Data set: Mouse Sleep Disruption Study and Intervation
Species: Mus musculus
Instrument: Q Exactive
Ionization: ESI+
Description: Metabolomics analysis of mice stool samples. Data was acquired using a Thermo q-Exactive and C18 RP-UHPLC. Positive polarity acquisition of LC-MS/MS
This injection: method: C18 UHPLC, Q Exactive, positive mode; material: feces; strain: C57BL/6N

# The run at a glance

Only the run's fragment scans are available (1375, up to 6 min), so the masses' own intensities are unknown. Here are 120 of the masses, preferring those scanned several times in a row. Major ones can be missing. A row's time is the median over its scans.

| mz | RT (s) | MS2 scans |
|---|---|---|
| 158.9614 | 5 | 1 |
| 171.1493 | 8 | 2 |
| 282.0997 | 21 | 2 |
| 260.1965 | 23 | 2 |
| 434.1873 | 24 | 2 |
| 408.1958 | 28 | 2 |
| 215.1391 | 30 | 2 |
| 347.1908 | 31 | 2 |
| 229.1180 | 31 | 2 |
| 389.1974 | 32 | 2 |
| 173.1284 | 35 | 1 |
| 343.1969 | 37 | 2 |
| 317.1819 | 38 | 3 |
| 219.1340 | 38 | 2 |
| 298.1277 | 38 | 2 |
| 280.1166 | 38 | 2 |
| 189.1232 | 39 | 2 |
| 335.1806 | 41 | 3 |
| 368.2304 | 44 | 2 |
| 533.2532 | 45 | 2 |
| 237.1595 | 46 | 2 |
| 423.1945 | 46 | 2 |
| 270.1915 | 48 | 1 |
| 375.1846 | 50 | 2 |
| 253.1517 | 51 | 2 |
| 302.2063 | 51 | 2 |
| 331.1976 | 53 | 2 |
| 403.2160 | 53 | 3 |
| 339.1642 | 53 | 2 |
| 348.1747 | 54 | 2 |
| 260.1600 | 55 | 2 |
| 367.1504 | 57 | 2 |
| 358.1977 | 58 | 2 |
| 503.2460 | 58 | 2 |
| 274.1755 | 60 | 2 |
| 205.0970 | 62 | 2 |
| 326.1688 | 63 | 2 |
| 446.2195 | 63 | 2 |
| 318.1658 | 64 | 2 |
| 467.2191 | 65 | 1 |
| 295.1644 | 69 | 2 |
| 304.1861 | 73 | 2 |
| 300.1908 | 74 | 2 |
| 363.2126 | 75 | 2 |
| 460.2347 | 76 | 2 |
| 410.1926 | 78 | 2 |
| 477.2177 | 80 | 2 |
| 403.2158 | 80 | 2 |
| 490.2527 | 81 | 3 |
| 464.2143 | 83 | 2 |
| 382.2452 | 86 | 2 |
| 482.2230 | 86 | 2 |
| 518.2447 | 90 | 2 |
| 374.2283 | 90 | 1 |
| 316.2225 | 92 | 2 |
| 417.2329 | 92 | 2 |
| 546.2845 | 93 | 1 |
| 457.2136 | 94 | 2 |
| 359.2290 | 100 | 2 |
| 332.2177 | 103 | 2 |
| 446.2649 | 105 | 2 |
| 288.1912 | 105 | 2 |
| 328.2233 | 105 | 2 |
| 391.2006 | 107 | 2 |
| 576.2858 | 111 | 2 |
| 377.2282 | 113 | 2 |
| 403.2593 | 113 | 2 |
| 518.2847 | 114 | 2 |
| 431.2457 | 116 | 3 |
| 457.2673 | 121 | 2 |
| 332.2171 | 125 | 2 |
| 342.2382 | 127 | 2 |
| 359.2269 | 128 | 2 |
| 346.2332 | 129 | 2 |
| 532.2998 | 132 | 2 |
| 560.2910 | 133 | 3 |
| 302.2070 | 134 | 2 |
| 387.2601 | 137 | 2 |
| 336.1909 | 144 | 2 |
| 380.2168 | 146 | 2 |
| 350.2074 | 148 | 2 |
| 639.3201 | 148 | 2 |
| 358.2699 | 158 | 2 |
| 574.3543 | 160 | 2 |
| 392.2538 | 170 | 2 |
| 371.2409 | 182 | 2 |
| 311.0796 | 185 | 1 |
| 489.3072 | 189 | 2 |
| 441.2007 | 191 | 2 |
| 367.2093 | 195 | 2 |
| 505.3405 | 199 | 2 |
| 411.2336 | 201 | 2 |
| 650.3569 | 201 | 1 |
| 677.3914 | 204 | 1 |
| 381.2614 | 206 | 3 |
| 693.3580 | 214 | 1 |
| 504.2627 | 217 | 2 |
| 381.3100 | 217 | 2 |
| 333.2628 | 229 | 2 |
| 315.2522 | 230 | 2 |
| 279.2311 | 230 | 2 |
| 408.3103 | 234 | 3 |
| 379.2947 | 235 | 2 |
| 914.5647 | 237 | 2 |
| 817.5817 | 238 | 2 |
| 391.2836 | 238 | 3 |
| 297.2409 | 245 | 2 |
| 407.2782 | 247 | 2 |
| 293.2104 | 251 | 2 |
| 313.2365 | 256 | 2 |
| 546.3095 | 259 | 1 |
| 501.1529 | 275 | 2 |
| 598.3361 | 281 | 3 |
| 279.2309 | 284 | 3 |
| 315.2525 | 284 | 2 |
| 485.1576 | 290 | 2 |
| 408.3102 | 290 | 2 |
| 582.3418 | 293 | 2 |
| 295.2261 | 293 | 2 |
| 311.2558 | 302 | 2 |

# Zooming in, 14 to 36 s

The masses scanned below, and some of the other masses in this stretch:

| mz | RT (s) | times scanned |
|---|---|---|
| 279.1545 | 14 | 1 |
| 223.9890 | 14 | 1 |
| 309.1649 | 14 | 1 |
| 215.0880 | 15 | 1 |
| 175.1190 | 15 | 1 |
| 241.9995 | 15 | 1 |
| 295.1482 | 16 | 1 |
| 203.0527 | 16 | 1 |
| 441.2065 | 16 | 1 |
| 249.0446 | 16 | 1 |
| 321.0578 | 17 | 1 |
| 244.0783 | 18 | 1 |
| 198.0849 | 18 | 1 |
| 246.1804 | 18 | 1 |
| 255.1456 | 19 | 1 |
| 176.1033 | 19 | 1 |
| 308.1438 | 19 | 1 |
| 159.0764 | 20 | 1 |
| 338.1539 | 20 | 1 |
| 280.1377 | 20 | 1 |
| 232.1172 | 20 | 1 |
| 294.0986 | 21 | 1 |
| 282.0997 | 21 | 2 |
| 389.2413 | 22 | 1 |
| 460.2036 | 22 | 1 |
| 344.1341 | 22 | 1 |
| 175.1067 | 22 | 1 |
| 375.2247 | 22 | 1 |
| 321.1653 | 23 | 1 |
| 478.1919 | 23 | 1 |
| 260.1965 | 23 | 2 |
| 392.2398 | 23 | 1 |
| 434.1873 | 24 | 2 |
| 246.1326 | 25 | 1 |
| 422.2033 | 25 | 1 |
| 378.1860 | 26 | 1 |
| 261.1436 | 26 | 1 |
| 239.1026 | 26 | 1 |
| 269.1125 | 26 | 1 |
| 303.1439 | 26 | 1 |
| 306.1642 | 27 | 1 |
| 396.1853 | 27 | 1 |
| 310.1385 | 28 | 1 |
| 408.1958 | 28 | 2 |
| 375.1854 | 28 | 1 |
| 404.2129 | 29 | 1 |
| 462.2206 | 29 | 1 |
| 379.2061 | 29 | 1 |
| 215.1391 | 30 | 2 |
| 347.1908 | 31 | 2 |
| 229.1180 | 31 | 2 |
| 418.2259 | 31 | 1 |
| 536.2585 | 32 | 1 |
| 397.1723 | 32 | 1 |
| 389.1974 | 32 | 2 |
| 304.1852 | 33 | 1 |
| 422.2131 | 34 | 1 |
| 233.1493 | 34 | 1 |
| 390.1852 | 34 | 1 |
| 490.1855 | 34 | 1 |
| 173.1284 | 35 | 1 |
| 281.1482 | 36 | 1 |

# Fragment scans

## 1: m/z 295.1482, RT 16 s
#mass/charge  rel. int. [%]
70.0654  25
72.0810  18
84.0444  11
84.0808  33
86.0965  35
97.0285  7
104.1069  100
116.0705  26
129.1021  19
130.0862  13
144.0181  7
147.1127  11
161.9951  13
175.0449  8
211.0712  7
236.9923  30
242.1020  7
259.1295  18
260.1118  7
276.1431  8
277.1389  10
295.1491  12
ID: Ion C11H23N2O7+, likely [M+H]+ of C11H22N2O7; structure open.
Peak assignments: 70.0654: C4H8N+; 72.0810: C4H10N+; 84.0444: C4H6NO+; 84.0808: C5H10N+; 86.0965: C5H12N+; 97.0285: C5H5O2+; 104.1069: C5H14NO+ loss of C6H9NO6; 116.0705: C5H10NO2+ loss of C6H13NO5; 130.0862: C6H12NO2+ loss of C5H11NO5; 147.1127: C6H15N2O2+ loss of C5H8O5; 211.0712: C9H11N2O4+; 242.1020: C11H16NO5+ loss of 2 H2O + NH3; 259.1295: C11H19N2O5+ loss of 2 H2O; 260.1118: C11H18NO6+ loss of H2O + NH3; 277.1389: C11H21N2O6+ loss of H2O; 295.1491: C11H23N2O7+ (precursor)
Candidates for C11H22N2O7 [M+H]+, with the chance of each: NCCCC(NCC(=O)C(O)C(O)C(O)CO)C(=O)O: 12%; NC(CCCNCC(=O)C(O)C(O)C(O)CO)C(=O)O (in silico): 6%; NC(CCCNCC1(O)OC(CO)C(O)C1O)C(=O)O (in silico): 3%; something else: 79%

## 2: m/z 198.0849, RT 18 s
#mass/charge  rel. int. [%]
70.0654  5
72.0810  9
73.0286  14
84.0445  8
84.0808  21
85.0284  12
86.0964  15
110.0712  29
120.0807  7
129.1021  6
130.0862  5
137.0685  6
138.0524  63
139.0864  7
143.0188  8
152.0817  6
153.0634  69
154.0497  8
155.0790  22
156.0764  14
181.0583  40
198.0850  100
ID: Likely Citrulline, NC(=O)NCCCC(N)C(=O)O (C6H13N3O3, [M+Na]+). Class: Carboxylic acids and derivatives.
Peak assignments: 70.0654: C4H8N+ loss of C2H5N2NaO3; 72.0810: C4H10N+ loss of C2H3N2NaO3; 73.0286: C3H5O2+ loss of C3H8N3NaO; 84.0445: C4H6NO+ loss of C2H7N2NaO2; 84.0808: C5H10N+ loss of CH3N2NaO3; 85.0284: C4H5O2+ loss of C2H8N3NaO; 86.0964: C5H12N+ loss of CHN2NaO3; 110.0712: C5H8N3+; 130.0862: C6H12NO2+ loss of HN2NaO; 137.0685: C5H10N2NaO+ loss of CH3NO2; 138.0524: C5H9NNaO2+ loss of CH4N2O; 153.0634: C5H10N2NaO2+ loss of CH3NO; 155.0790: C5H12N2NaO2+ loss of HNCO; 156.0764: C6H10N3O2+; 181.0583: C6H10N2NaO3+ loss of NH3; 198.0850: C6H13N3NaO3+ (precursor)
Candidates for C6H13N3O3 [M+Na]+, with the chance of each: Citrulline, NC(=O)NCCCC(N)C(=O)O: 83%; something else: 17%

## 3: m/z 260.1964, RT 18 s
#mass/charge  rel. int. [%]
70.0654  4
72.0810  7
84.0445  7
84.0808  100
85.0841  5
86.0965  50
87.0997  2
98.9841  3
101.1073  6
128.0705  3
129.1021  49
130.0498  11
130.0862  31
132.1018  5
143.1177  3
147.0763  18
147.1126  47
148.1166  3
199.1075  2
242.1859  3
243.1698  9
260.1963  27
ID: Tentatively H-Lys-Leu-OH, CC(C)CC(NC(=O)C(N)CCCCN)C(=O)O or a related isomer (C12H25N3O3, [M+H]+).
Peak assignments: 72.0810: C4H10N+ loss of C8H16N2O3; 84.0445: C4H6NO+ loss of C8H20N2O2; 84.0808: C5H10N+ loss of C7H16N2O3; 86.0965: C5H12N+ loss of C7H14N2O3; 101.1073: C5H13N2+ loss of C7H13NO3; 130.0498: C5H8NO3+ loss of C7H18N2; 130.0862: C6H12NO2+ loss of C6H14N2O; 132.1018: C6H14NO2+ loss of C6H12N2O; 147.0763: C5H11N2O3+ loss of C7H15N; 147.1126: C6H15N2O2+ loss of C6H11NO; 243.1698: C12H23N2O3+ loss of NH3; 260.1963: C12H26N3O3+ (precursor)

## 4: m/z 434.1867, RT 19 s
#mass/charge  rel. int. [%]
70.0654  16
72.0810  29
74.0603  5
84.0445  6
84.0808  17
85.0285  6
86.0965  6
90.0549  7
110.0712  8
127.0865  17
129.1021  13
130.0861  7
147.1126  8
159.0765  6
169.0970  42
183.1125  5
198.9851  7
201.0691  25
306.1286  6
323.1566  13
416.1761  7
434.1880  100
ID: Ion C17H32N5O4S2+, likely [M+H]+ of C17H31N5O4S2; structure open. A better scan would help confirm this.
Peak assignments: 70.0654: C4H8N+; 72.0810: C4H10N+; 74.0603: C3H8NO+; 84.0445: C4H6NO+; 84.0808: C5H10N+; 85.0285: C4H5O2+; 86.0965: C5H12N+; 90.0549: C3H8NO2+; 110.0712: C5H8N3+; 127.0865: C6H11N2O+; 130.0861: C6H12NO2+; 147.1126: C6H15N2O2+; 159.0765: C6H11N2O3+; 169.0970: C8H13N2O2+; 183.1125: C9H15N2O2+; 306.1286: C12H24N3O2S2+ loss of C5H8N2O2; 323.1566: C12H27N4O2S2+ loss of C5H5NO2; 416.1761: C17H30N5O3S2+ loss of H2O; 434.1880: C17H32N5O4S2+ (precursor)

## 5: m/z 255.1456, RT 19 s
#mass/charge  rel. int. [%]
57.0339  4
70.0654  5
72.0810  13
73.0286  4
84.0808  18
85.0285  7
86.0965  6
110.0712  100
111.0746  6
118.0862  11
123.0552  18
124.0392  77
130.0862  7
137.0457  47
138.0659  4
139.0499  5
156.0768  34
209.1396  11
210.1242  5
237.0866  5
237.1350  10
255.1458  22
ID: Tentatively histidyl-dl-valine, CC(C)C(NC(=O)C(N)Cc1cnc[nH]1)C(=O)O or a related isomer (C11H18N4O3, [M+H]+).
Peak assignments: 57.0339: C3H5O+ loss of C8H14N4O2; 70.0654: C4H8N+ loss of C7H11N3O3; 72.0810: C4H10N+ loss of C7H9N3O3; 73.0286: C3H5O2+ loss of C8H14N4O; 84.0808: C5H10N+ loss of C6H9N3O3; 85.0285: C4H5O2+ loss of C7H14N4O; 86.0965: C5H12N+ loss of C6H7N3O3; 110.0712: C5H8N3+ loss of C6H11NO3; 118.0862: C5H12NO2+ loss of C6H7N3O; 123.0552: C6H7N2O+ loss of C5H12N2O2; 124.0392: C6H6NO2+ loss of C5H13N3O; 130.0862: C6H12NO2+ loss of C5H7N3O; 137.0457: C5H5N4O+ loss of C6H14O2; 138.0659: C6H8N3O+ loss of C5H11NO2; 156.0768: C6H10N3O2+ loss of C5H9NO; 209.1396: C10H17N4O+ loss of CH2O2; 210.1242: C10H16N3O2+ loss of CH3NO; 237.1350: C11H17N4O2+ loss of H2O; 255.1458: C11H19N4O3+ (precursor)

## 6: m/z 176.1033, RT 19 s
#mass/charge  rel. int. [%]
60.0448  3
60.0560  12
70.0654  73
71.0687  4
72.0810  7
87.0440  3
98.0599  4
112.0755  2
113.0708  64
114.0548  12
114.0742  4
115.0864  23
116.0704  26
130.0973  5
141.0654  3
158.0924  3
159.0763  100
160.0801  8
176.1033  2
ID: Elutes with scan 2, and together they fit one molecule, C6H13N3O3, as [M+Na]+ there and [M+H]+ here. Neutral formula C6H13N3O3 ([M+H]+); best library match Citrulline, SMILES C(CNC(N)=O)CC(N)C(=O)O.
Peak assignments: 70.0654: C4H8N+ loss of C2H6N2O3; 113.0708: C5H9N2O+ loss of CH5NO2; 114.0548: C5H8NO2+ loss of CH6N2O; 115.0864: C5H11N2O+ loss of CH3NO2; 116.0704: C5H10NO2+ (piece *CCCC(N)C(=O)O); 130.0973: C5H12N3O+ loss of CH2O2; 141.0654: C6H9N2O2+ loss of H2O + NH3; 159.0763: C6H11N2O3+ loss of NH3; 176.1033: C6H14N3O3+ (precursor)

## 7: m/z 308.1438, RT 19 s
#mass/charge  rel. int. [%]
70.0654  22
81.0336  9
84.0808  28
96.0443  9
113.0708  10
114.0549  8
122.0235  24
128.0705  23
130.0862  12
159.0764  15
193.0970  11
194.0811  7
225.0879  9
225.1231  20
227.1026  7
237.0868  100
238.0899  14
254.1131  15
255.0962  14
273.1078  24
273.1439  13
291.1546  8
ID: Neutral losses: H2O + NH3 to 273.1078, 3 H2O to 254.1131. Fragments with one fitting formula: 159.0764 C6H11N2O3+, 130.0862 C6H12NO2+, 128.0705 C6H10NO2+, 114.0549 C5H8NO2+, 113.0708 C5H9N2O+, 96.0443 C5H6NO+, 84.0808 C5H10N+, 81.0336 C5H5O+, 70.0654 C4H8N+. Formula: undetermined. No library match.

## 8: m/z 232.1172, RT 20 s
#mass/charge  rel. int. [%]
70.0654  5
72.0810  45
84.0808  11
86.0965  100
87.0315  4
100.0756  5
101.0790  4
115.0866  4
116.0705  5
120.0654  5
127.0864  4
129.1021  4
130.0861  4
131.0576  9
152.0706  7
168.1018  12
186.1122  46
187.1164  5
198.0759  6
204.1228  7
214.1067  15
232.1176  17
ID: Composition C10H18NO5+; not identified further. Class: Carboxylic acids and derivatives. A better scan would help confirm this.
Peak assignments: 70.0654: C4H8N+ loss of C6H10O5; 72.0810: C4H10N+ loss of C6H8O5; 84.0808: C5H10N+ loss of C5H8O5; 86.0965: C5H12N+ loss of C5H6O5; 100.0756: C5H10NO+ loss of C5H8O4; 116.0705: C5H10NO2+ loss of C5H8O3; 130.0861: C6H12NO2+ loss of C4H6O3; 152.0706: C8H10NO2+; 168.1018: C9H14NO2+ loss of CH2O2 + H2O; 186.1122: C9H16NO3+ loss of CH2O2; 198.0759: C9H12NO4+; 204.1228: C9H18NO4+ loss of CO; 214.1067: C10H16NO4+ loss of H2O; 232.1176: C10H18NO5+ (precursor)

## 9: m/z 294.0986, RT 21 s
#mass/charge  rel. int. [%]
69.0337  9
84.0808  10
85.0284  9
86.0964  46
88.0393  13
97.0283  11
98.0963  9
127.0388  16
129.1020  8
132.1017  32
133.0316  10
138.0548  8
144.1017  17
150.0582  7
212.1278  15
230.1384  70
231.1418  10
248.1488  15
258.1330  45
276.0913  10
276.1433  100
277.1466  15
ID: Fragments with one fitting formula: 144.1017 C7H14NO2+, 138.0548 C7H8NO2+, 132.1017 C6H14NO2+, 127.0388 C6H7O3+, 98.0963 C6H12N+, 97.0283 C5H5O2+, 88.0393 C3H6NO2+, 86.0964 C5H12N+, 85.0284 C4H5O2+, 84.0808 C5H10N+, 69.0337 C4H5O+. Formula: undetermined. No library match.

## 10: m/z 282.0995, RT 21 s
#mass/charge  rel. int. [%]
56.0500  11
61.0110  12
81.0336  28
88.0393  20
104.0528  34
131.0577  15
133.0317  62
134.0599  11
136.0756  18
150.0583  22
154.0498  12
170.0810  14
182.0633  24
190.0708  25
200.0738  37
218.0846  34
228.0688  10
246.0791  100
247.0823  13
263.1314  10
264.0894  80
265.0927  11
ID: Ion C10H20NO6S+, likely [M+H]+ of C10H19NO6S; structure open.
Peak assignments: 56.0500: C3H6N+; 61.0110: C2H5S+; 81.0336: C5H5O+; 88.0393: C3H6NO2+ loss of C7H14O4S; 104.0528: C4H10NS+ loss of C6H10O6; 133.0317: C5H9O2S+ loss of C5H11NO4; 134.0599: C8H8NO+; 150.0583: C5H12NO2S+ loss of C5H8O4; 154.0498: C7H8NO3+; 170.0810: C8H12NO3+; 182.0633: C9H12NOS+; 190.0708: C7H12NO5+ loss of C3H8OS; 200.0738: C9H14NO2S+; 218.0846: C9H16NO3S+ loss of CH2O2 + H2O; 228.0688: C10H14NO3S+ loss of 3 H2O; 246.0791: C10H16NO4S+ loss of 2 H2O; 264.0894: C10H18NO5S+ loss of H2O
Candidates for C10H19NO6S [M+H]+, with the chance of each: CSCCC(NCC(=O)C(O)C(O)CO)C(=O)O: 12%; something else: 88%

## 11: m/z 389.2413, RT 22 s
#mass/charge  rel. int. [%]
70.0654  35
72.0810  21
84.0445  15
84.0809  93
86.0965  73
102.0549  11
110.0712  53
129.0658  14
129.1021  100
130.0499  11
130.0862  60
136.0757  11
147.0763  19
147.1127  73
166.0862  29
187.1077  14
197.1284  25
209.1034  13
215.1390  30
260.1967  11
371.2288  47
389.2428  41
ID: Ranked ion formulas (unconfirmed): C22H33N2O4+, score 0.58. Top candidate: [M+H]+ of C22H32N2O4. Assuming C22H33N2O4+: fragment formulas: 215.1390 C10H19N2O3+, 197.1284 C10H17N2O2+, 187.1077 C8H15N2O3+, 166.0862 C9H12NO2+, 147.1127 C6H15N2O2+, 147.0763 C5H11N2O3+, 130.0862 C6H12NO2+, 130.0499 C5H8NO3+, 129.0658 C5H9N2O2+, 102.0549 C4H8NO2+, 86.0965 C5H12N+, 84.0809 C5H10N+, 84.0445 C4H6NO+, 72.0810 C4H10N+, 70.0654 C4H8N+. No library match.

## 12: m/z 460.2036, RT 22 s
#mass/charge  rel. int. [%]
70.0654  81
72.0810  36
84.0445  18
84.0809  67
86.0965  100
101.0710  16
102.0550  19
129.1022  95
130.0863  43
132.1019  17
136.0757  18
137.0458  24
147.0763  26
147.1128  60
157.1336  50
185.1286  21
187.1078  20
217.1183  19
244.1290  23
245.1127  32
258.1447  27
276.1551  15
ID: Fragments with one fitting formula: 157.1336 C8H17N2O+, 147.1128 C6H15N2O2+, 147.0763 C5H11N2O3+, 132.1019 C6H14NO2+, 130.0863 C6H12NO2+, 102.0550 C4H8NO2+, 101.0710 C4H9N2O+, 86.0965 C5H12N+, 84.0809 C5H10N+, 84.0445 C4H6NO+, 72.0810 C4H10N+, 70.0654 C4H8N+. Ranked ion formulas (unconfirmed): C18H30N5O9+, score 0.15. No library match.

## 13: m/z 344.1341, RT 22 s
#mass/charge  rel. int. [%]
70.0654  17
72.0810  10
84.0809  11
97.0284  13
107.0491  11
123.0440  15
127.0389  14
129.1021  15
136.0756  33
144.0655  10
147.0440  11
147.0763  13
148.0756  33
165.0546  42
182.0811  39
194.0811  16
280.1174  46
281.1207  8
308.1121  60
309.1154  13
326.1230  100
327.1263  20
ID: Likely N-Fructosyl tyrosine, O=C(O)C(Cc1ccc(O)cc1)NCC1(O)OC(CO)C(O)C1O or a close isomer (C15H21NO8, [M+H]+).
Peak assignments: 70.0654: C4H8N+; 72.0810: C4H10N+; 84.0809: C5H10N+; 97.0284: C5H5O2+; 107.0491: C7H7O+; 123.0440: C7H7O2+; 127.0389: C6H7O3+; 144.0655: C6H10NO3+; 147.0440: C9H7O2+ loss of C6H15NO6; 148.0756: C9H10NO+ loss of C6H12O7; 165.0546: C9H9O3+ loss of C6H13NO5; 182.0811: C9H12NO3+ loss of C6H10O5; 194.0811: C10H12NO3+ loss of C5H10O5; 280.1174: C14H18NO5+ loss of CH2O2 + H2O; 308.1121: C15H18NO6+ loss of 2 H2O; 326.1230: C15H20NO7+ loss of H2O
Candidates for C15H21NO8 [M+H]+, with the chance of each: N-Fructosyl tyrosine, O=C(O)C(Cc1ccc(O)cc1)NCC1(O)OC(CO)C(O)C1O: 27%; N-(1-deoxy-fructopyranos-1-yl)-tyrosine betaine, O=C(O)C(Cc1ccc(O)cc1)NCC1(O)OCC(O)C(O)C1O: 15%; O=C(O)C(Cc1ccc(O)cc1)NCC(=O)C(O)C(O)C(O)CO: 3%; something else: 55%

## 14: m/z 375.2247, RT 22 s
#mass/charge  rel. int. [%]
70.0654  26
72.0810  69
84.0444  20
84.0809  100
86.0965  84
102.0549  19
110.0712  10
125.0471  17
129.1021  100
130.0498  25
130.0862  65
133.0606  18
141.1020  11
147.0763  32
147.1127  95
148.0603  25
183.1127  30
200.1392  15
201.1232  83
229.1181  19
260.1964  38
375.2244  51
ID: Ion C16H31N4O6+, likely [M+H]+ of C16H30N4O6; structure open.
Peak assignments: 70.0654: C4H8N+; 72.0810: C4H10N+; 84.0444: C4H6NO+; 84.0809: C5H10N+; 86.0965: C5H12N+; 102.0549: C4H8NO2+; 110.0712: C5H8N3+; 125.0471: C6H7NO2+•; 130.0498: C5H8NO3+; 130.0862: C6H12NO2+; 133.0606: C4H9N2O3+; 141.1020: C7H13N2O+; 147.0763: C5H11N2O3+; 147.1127: C6H15N2O2+; 148.0603: C5H10NO4+; 183.1127: C9H15N2O2+ loss of C7H16N2O4; 200.1392: C9H18N3O2+ loss of C7H13NO4; 201.1232: C9H17N2O3+ loss of C7H14N2O3; 229.1181: C10H17N2O4+ loss of C6H14N2O2; 260.1964: C12H26N3O3+ loss of C4H5NO3; 375.2244: C16H31N4O6+ (precursor)
Candidates for C16H30N4O6 [M+H]+, with the chance of each: aspartylleucyllysine, CC(C)CC(NC(=O)C(N)CC(=O)O)C(=O)NC(CCCCN)C(=O)O: 27%; aspartylisoleucyllysine, CCC(C)C(NC(=O)C(N)CC(=O)O)C(=O)NC(CCCCN)C(=O)O: 6%; leucylaspartyllysine, CC(C)CC(N)C(=O)NC(CC(=O)O)C(=O)NC(CCCCN)C(=O)O: 4%; something else: 63%

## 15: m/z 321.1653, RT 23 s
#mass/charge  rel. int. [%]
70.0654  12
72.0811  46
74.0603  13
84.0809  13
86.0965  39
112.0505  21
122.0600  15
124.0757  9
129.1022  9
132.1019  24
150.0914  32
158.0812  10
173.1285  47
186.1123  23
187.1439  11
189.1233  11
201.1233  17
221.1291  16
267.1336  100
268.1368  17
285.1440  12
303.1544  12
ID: Ion C13H25N2O7+, likely [M+H]+ of C13H24N2O7; structure open. A better scan would help confirm this.
Peak assignments: 70.0654: C4H8N+; 72.0811: C4H10N+; 74.0603: C3H8NO+; 84.0809: C5H10N+; 86.0965: C5H12N+; 122.0600: C7H8NO+; 124.0757: C7H10NO+ loss of C6H15NO6; 132.1019: C6H14NO2+ loss of C7H11NO5; 150.0914: C9H12NO+; 158.0812: C7H12NO3+ loss of C6H13NO4; 173.1285: C8H17N2O2+ loss of C5H8O5; 186.1123: C9H16NO3+ loss of C4H9NO4; 187.1439: C9H19N2O2+ loss of C4H6O5; 189.1233: C8H17N2O3+ loss of C5H8O4; 201.1233: C9H17N2O3+ loss of C4H8O4; 221.1291: C12H17N2O2+; 267.1336: C13H19N2O4+ loss of 3 H2O; 285.1440: C13H21N2O5+ loss of 2 H2O; 303.1544: C13H23N2O6+ loss of H2O

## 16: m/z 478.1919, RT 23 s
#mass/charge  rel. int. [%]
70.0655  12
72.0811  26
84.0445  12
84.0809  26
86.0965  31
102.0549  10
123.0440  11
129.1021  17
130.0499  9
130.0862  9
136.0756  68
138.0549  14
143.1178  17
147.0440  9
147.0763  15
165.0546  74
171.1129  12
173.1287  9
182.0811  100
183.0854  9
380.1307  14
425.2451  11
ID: Tentative composition C20H32NO12+.
Peak assignments: 70.0655: C4H8N+; 72.0811: C4H10N+; 84.0445: C4H6NO+; 84.0809: C5H10N+; 86.0965: C5H12N+; 102.0549: C4H8NO2+; 123.0440: C7H7O2+; 130.0499: C5H8NO3+; 130.0862: C6H12NO2+; 138.0549: C7H8NO2+; 147.0440: C9H7O2+; 165.0546: C9H9O3+; 182.0811: C9H12NO3+; 380.1307: C15H24O11+•

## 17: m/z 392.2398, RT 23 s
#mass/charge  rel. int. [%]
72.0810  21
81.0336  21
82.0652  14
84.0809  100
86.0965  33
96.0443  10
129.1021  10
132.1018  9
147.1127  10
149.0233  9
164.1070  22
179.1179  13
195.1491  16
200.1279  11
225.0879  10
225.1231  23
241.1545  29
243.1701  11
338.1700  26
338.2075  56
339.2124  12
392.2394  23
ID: Neutral losses: 3 H2O to 338.2075. Fragments with one fitting formula: 164.1070 C10H14NO+, 147.1127 C6H15N2O2+, 132.1018 C6H14NO2+, 96.0443 C5H6NO+, 86.0965 C5H12N+, 84.0809 C5H10N+, 82.0652 C5H8N+, 81.0336 C5H5O+, 72.0810 C4H10N+. Formula: undetermined. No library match.

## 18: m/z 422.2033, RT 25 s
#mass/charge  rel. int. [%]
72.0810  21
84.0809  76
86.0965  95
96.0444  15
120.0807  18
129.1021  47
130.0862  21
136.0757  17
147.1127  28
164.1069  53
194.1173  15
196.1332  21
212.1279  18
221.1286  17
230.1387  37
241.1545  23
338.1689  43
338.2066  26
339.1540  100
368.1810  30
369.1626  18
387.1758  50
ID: Fragments with one fitting formula: 164.1069 C10H14NO+, 147.1127 C6H15N2O2+, 130.0862 C6H12NO2+, 96.0444 C5H6NO+, 86.0965 C5H12N+, 84.0809 C5H10N+, 72.0810 C4H10N+. Ranked ion formulas (unconfirmed): C19H28N5O6+, score 0.41. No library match.

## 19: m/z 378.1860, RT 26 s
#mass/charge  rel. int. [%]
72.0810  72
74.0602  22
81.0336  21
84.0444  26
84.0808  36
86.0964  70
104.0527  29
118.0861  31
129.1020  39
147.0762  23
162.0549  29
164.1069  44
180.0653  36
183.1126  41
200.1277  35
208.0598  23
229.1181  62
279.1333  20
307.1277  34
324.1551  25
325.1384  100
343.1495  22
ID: Neutral losses: H2O + NH3 to 343.1495, 3 H2O to 324.1551. Ranked ion formulas (unconfirmed): C15H28N3O8+, score 0.76. Assuming C15H28N3O8+: fragment formulas: 343.1495 C15H23N2O7+, 325.1384 C15H21N2O6+, 324.1551 C15H22N3O5+, 307.1277 C15H19N2O5+, 279.1333 C14H19N2O4+, 229.1181 C10H17N2O4+, 200.1277 C10H18NO3+, 183.1126 C9H15N2O2+, 180.0653 C9H10NO3+, 164.1069 C10H14NO+, 162.0549 C9H8NO2+, 147.0762 C5H11N2O3+, 118.0861 C5H12NO2+, 86.0964 C5H12N+, 84.0808 C5H10N+, 84.0444 C4H6NO+, 81.0336 C5H5O+, 74.0602 C3H8NO+, 72.0810 C4H10N+. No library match.

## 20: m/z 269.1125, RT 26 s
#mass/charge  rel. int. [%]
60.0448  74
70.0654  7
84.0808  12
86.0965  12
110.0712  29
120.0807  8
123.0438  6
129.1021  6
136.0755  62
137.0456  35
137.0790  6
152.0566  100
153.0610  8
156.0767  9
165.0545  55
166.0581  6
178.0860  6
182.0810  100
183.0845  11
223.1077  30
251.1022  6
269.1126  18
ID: Tentatively Ser-Tyr, NC(CO)C(=O)NC(Cc1ccc(O)cc1)C(=O)O or a related isomer (C12H16N2O5, [M+H]+).
Peak assignments: 60.0448: C2H6NO+; 70.0654: C4H8N+ loss of C8H9NO5; 84.0808: C5H10N+ loss of C7H7NO5; 86.0965: C5H12N+ loss of C7H5NO5; 123.0438: C7H7O2+ loss of C5H10N2O3; 165.0545: C9H9O3+ loss of C3H8N2O2; 178.0860: C10H12NO2+ loss of C2H5NO3; 182.0810: C9H12NO3+ loss of C3H5NO2; 223.1077: C11H15N2O3+ loss of CH2O2; 251.1022: C12H15N2O4+ loss of H2O; 269.1126: C12H17N2O5+ (precursor)

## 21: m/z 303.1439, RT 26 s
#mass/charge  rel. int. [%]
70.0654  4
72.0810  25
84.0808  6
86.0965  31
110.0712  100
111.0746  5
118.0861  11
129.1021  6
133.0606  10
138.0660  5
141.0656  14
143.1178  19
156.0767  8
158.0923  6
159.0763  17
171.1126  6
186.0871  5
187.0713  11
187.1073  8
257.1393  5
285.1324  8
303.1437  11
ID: Tentatively Histidinyl-Phenylalanine, NC(Cc1cnc[nH]1)C(=O)NC(Cc1ccccc1)C(=O)O or a related isomer (C15H18N4O3, [M+H]+).
Peak assignments: 72.0810: C4H10N+; 84.0808: C5H10N+; 86.0965: C5H12N+; 110.0712: C5H8N3+ loss of C10H11NO3; 118.0861: C5H12NO2+ loss of C10H7N3O; 133.0606: C4H9N2O3+ loss of C11H10N2; 138.0660: C6H8N3O+ loss of C9H11NO2; 141.0656: C6H9N2O2+ loss of C9H10N2O; 143.1178: C7H15N2O+ loss of C8H4N2O2; 156.0767: C6H10N3O2+ loss of C9H9NO; 158.0923: C6H12N3O2+ loss of C9H7NO; 159.0763: C6H11N2O3+ loss of C9H8N2; 171.1126: C8H15N2O2+ loss of C7H4N2O; 186.0871: C7H12N3O3+ loss of C8H7N; 187.1073: C8H15N2O3+ loss of C7H4N2; 257.1393: C14H17N4O+ loss of CH2O2; 303.1437: C15H19N4O3+ (precursor)
Candidates for C15H18N4O3 [M+H]+, with the chance of each: Histidinyl-Phenylalanine, NC(Cc1cnc[nH]1)C(=O)NC(Cc1ccccc1)C(=O)O: 14%; Phe-his, NC(Cc1ccccc1)C(=O)NC(Cc1cnc[nH]1)C(=O)O: 6%; something else: 80%

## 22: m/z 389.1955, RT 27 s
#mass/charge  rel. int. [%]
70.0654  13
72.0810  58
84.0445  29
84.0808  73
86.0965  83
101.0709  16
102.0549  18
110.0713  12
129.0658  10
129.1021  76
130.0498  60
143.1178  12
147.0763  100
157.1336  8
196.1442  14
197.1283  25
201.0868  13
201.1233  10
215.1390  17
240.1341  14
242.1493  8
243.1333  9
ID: Fragments with one fitting formula: 157.1336 C8H17N2O+, 147.0763 C5H11N2O3+, 143.1178 C7H15N2O+, 130.0498 C5H8NO3+, 129.0658 C5H9N2O2+, 110.0713 C5H8N3+, 102.0549 C4H8NO2+, 101.0709 C4H9N2O+, 86.0965 C5H12N+, 84.0808 C5H10N+, 84.0445 C4H6NO+, 72.0810 C4H10N+, 70.0654 C4H8N+. Ranked ion formulas (unconfirmed): C15H29N6O4S+, score 0.09. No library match.

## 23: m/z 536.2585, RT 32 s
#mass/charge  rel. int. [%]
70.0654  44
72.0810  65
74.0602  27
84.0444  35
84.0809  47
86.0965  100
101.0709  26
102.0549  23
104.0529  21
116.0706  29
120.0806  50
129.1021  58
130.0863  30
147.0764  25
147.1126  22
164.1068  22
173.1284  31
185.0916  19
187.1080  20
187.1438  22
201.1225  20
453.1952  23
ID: Fragments with one fitting formula: 173.1284 C8H17N2O2+, 164.1068 C10H14NO+, 147.1126 C6H15N2O2+, 147.0764 C5H11N2O3+, 130.0863 C6H12NO2+, 116.0706 C5H10NO2+, 102.0549 C4H8NO2+, 101.0709 C4H9N2O+, 86.0965 C5H12N+, 84.0809 C5H10N+, 84.0444 C4H6NO+, 74.0602 C3H8NO+, 72.0810 C4H10N+, 70.0654 C4H8N+. Ranked ion formulas (unconfirmed): C26H38N3O9+, score 0.28. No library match.

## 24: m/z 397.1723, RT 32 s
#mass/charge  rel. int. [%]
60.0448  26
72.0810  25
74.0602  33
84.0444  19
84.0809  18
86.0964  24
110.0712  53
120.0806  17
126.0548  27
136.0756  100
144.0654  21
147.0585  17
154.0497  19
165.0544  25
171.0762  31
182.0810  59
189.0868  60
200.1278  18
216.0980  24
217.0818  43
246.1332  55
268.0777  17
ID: Fragments with one fitting formula: 171.0762 C7H11N2O3+, 154.0497 C7H8NO3+, 144.0654 C6H10NO3+, 126.0548 C6H8NO2+, 110.0712 C5H8N3+, 86.0964 C5H12N+, 84.0809 C5H10N+, 84.0444 C4H6NO+, 74.0602 C3H8NO+, 72.0810 C4H10N+, 60.0448 C2H6NO+. Formula: undetermined. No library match.

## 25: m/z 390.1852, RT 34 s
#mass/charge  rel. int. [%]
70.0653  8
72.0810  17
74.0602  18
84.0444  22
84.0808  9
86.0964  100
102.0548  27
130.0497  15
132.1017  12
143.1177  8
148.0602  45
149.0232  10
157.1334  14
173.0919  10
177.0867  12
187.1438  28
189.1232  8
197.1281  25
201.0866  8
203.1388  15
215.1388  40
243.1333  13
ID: Tentatively Leu-Glu-Glu, CC(C)CC(N)C(=O)NC(CCC(=O)O)C(=O)NC(CCC(=O)O)C(=O)O or a related isomer (C16H27N3O8, [M+H]+).
Peak assignments: 70.0653: C4H8N+; 72.0810: C4H10N+; 74.0602: C3H8NO+; 84.0444: C4H6NO+; 84.0808: C5H10N+; 86.0964: C5H12N+; 102.0548: C4H8NO2+; 130.0497: C5H8NO3+; 132.1017: C6H14NO2+; 143.1177: C7H15N2O+; 148.0602: C5H10NO4+; 149.0232: C8H5O3+; 157.1334: C8H17N2O+; 173.0919: C7H13N2O3+; 177.0867: C6H13N2O4+; 187.1438: C9H19N2O2+; 189.1232: C8H17N2O3+; 197.1281: C10H17N2O2+ loss of C6H11NO6; 201.0866: C8H13N2O4+ loss of C8H15NO4; 203.1388: C9H19N2O3+ loss of C7H9NO5; 215.1388: C10H19N2O3+ loss of C6H9NO5; 243.1333: C11H19N2O4+ loss of C5H9NO4
Candidates for C16H27N3O8 [M+H]+, with the chance of each: Leu-Glu-Glu, CC(C)CC(N)C(=O)NC(CCC(=O)O)C(=O)NC(CCC(=O)O)C(=O)O: 40%; Ile-Glu-Glu, CCC(C)C(N)C(=O)NC(CCC(=O)O)C(=O)NC(CCC(=O)O)C(=O)O: 6%; something else: 54%

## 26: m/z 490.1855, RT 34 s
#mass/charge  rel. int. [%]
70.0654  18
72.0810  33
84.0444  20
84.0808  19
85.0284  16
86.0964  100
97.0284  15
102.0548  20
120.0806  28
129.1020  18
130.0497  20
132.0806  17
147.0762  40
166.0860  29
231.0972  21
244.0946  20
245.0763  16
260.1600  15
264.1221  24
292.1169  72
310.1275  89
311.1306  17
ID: Fragments with one fitting formula: 147.0762 C5H11N2O3+, 132.0806 C9H10N+, 130.0497 C5H8NO3+, 102.0548 C4H8NO2+, 97.0284 C5H5O2+, 86.0964 C5H12N+, 85.0284 C4H5O2+, 84.0808 C5H10N+, 84.0444 C4H6NO+, 72.0810 C4H10N+, 70.0654 C4H8N+. Ranked ion formulas (unconfirmed): C20H32N3O9S+, score 0.09. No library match.

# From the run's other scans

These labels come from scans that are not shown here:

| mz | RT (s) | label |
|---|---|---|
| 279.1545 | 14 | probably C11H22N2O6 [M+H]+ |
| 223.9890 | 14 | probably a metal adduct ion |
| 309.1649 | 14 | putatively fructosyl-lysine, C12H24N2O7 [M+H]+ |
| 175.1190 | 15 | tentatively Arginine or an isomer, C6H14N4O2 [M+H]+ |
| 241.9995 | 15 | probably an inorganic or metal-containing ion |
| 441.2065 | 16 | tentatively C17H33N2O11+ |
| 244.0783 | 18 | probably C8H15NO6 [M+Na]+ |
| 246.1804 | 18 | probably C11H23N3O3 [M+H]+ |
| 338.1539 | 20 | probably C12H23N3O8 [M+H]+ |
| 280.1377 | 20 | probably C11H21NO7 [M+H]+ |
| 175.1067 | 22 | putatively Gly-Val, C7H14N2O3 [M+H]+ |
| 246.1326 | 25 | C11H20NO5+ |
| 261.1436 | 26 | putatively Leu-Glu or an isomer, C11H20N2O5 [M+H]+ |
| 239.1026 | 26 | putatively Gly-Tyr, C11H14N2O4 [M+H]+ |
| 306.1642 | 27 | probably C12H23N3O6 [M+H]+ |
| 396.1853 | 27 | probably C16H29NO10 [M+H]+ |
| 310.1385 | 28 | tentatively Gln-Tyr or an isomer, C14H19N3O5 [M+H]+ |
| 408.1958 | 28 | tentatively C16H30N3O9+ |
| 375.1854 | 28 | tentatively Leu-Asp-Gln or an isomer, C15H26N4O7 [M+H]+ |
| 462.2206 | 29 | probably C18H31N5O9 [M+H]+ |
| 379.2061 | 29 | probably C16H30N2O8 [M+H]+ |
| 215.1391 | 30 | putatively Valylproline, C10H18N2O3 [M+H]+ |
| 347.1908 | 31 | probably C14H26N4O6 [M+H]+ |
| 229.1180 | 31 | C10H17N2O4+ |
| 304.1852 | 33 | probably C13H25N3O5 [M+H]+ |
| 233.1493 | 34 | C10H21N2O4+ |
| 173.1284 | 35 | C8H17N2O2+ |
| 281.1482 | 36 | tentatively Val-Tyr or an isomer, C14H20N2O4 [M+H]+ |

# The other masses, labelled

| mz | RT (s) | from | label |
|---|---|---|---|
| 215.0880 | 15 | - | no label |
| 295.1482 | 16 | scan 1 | probably C11H22N2O7 [M+H]+ |
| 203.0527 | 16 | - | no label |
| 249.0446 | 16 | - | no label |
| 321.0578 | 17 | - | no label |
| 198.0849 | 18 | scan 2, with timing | probably [M+Na]+ of the molecule that gives 176.1033 (putatively Citrulline) |
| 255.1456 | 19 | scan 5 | tentatively histidyl-dl-valine or an isomer, C11H18N4O3 [M+H]+ |
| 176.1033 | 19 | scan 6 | putatively Citrulline, C6H13N3O3 [M+H]+ |
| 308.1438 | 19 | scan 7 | no label |
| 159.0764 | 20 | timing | probably [M+H-NH3]+ of the molecule that gives 176.1033 (putatively Citrulline) |
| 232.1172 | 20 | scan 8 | probably C10H18NO5+ |
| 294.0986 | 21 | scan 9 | no label |
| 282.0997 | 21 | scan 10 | probably C10H19NO6S [M+H]+ |
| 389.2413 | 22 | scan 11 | no label |
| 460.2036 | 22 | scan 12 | no label |
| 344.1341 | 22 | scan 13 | likely N-Fructosyl tyrosine or an isomer, C15H21NO8 [M+H]+ |
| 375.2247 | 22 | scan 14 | probably C16H30N4O6 [M+H]+ |
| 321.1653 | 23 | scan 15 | probably C13H24N2O7 [M+H]+ |
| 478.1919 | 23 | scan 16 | tentatively C20H32NO12+ |
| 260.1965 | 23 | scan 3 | tentatively H-Lys-Leu-OH or an isomer, C12H25N3O3 [M+H]+ |
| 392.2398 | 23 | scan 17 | no label |
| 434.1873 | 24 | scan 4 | probably C17H31N5O4S2 [M+H]+ |
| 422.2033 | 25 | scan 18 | no label |
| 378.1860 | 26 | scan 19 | no label |
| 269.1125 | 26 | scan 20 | tentatively Ser-Tyr or an isomer, C12H16N2O5 [M+H]+ |
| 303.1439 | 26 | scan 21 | tentatively Histidinyl-Phenylalanine or an isomer, C15H18N4O3 [M+H]+ |
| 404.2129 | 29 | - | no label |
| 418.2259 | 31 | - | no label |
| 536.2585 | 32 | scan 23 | no label |
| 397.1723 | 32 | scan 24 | no label |
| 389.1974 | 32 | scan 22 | no label |
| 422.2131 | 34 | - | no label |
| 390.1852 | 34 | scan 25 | tentatively Leu-Glu-Glu or an isomer, C16H27N3O8 [M+H]+ |
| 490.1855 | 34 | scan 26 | no label |

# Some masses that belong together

- At 19 s, 3 masses probably come from one molecule, putatively Citrulline (C6H13N3O3): 176.1033 [M+H]+, 198.0849 [M+Na]+ and 159.0764 [M+H-NH3]+.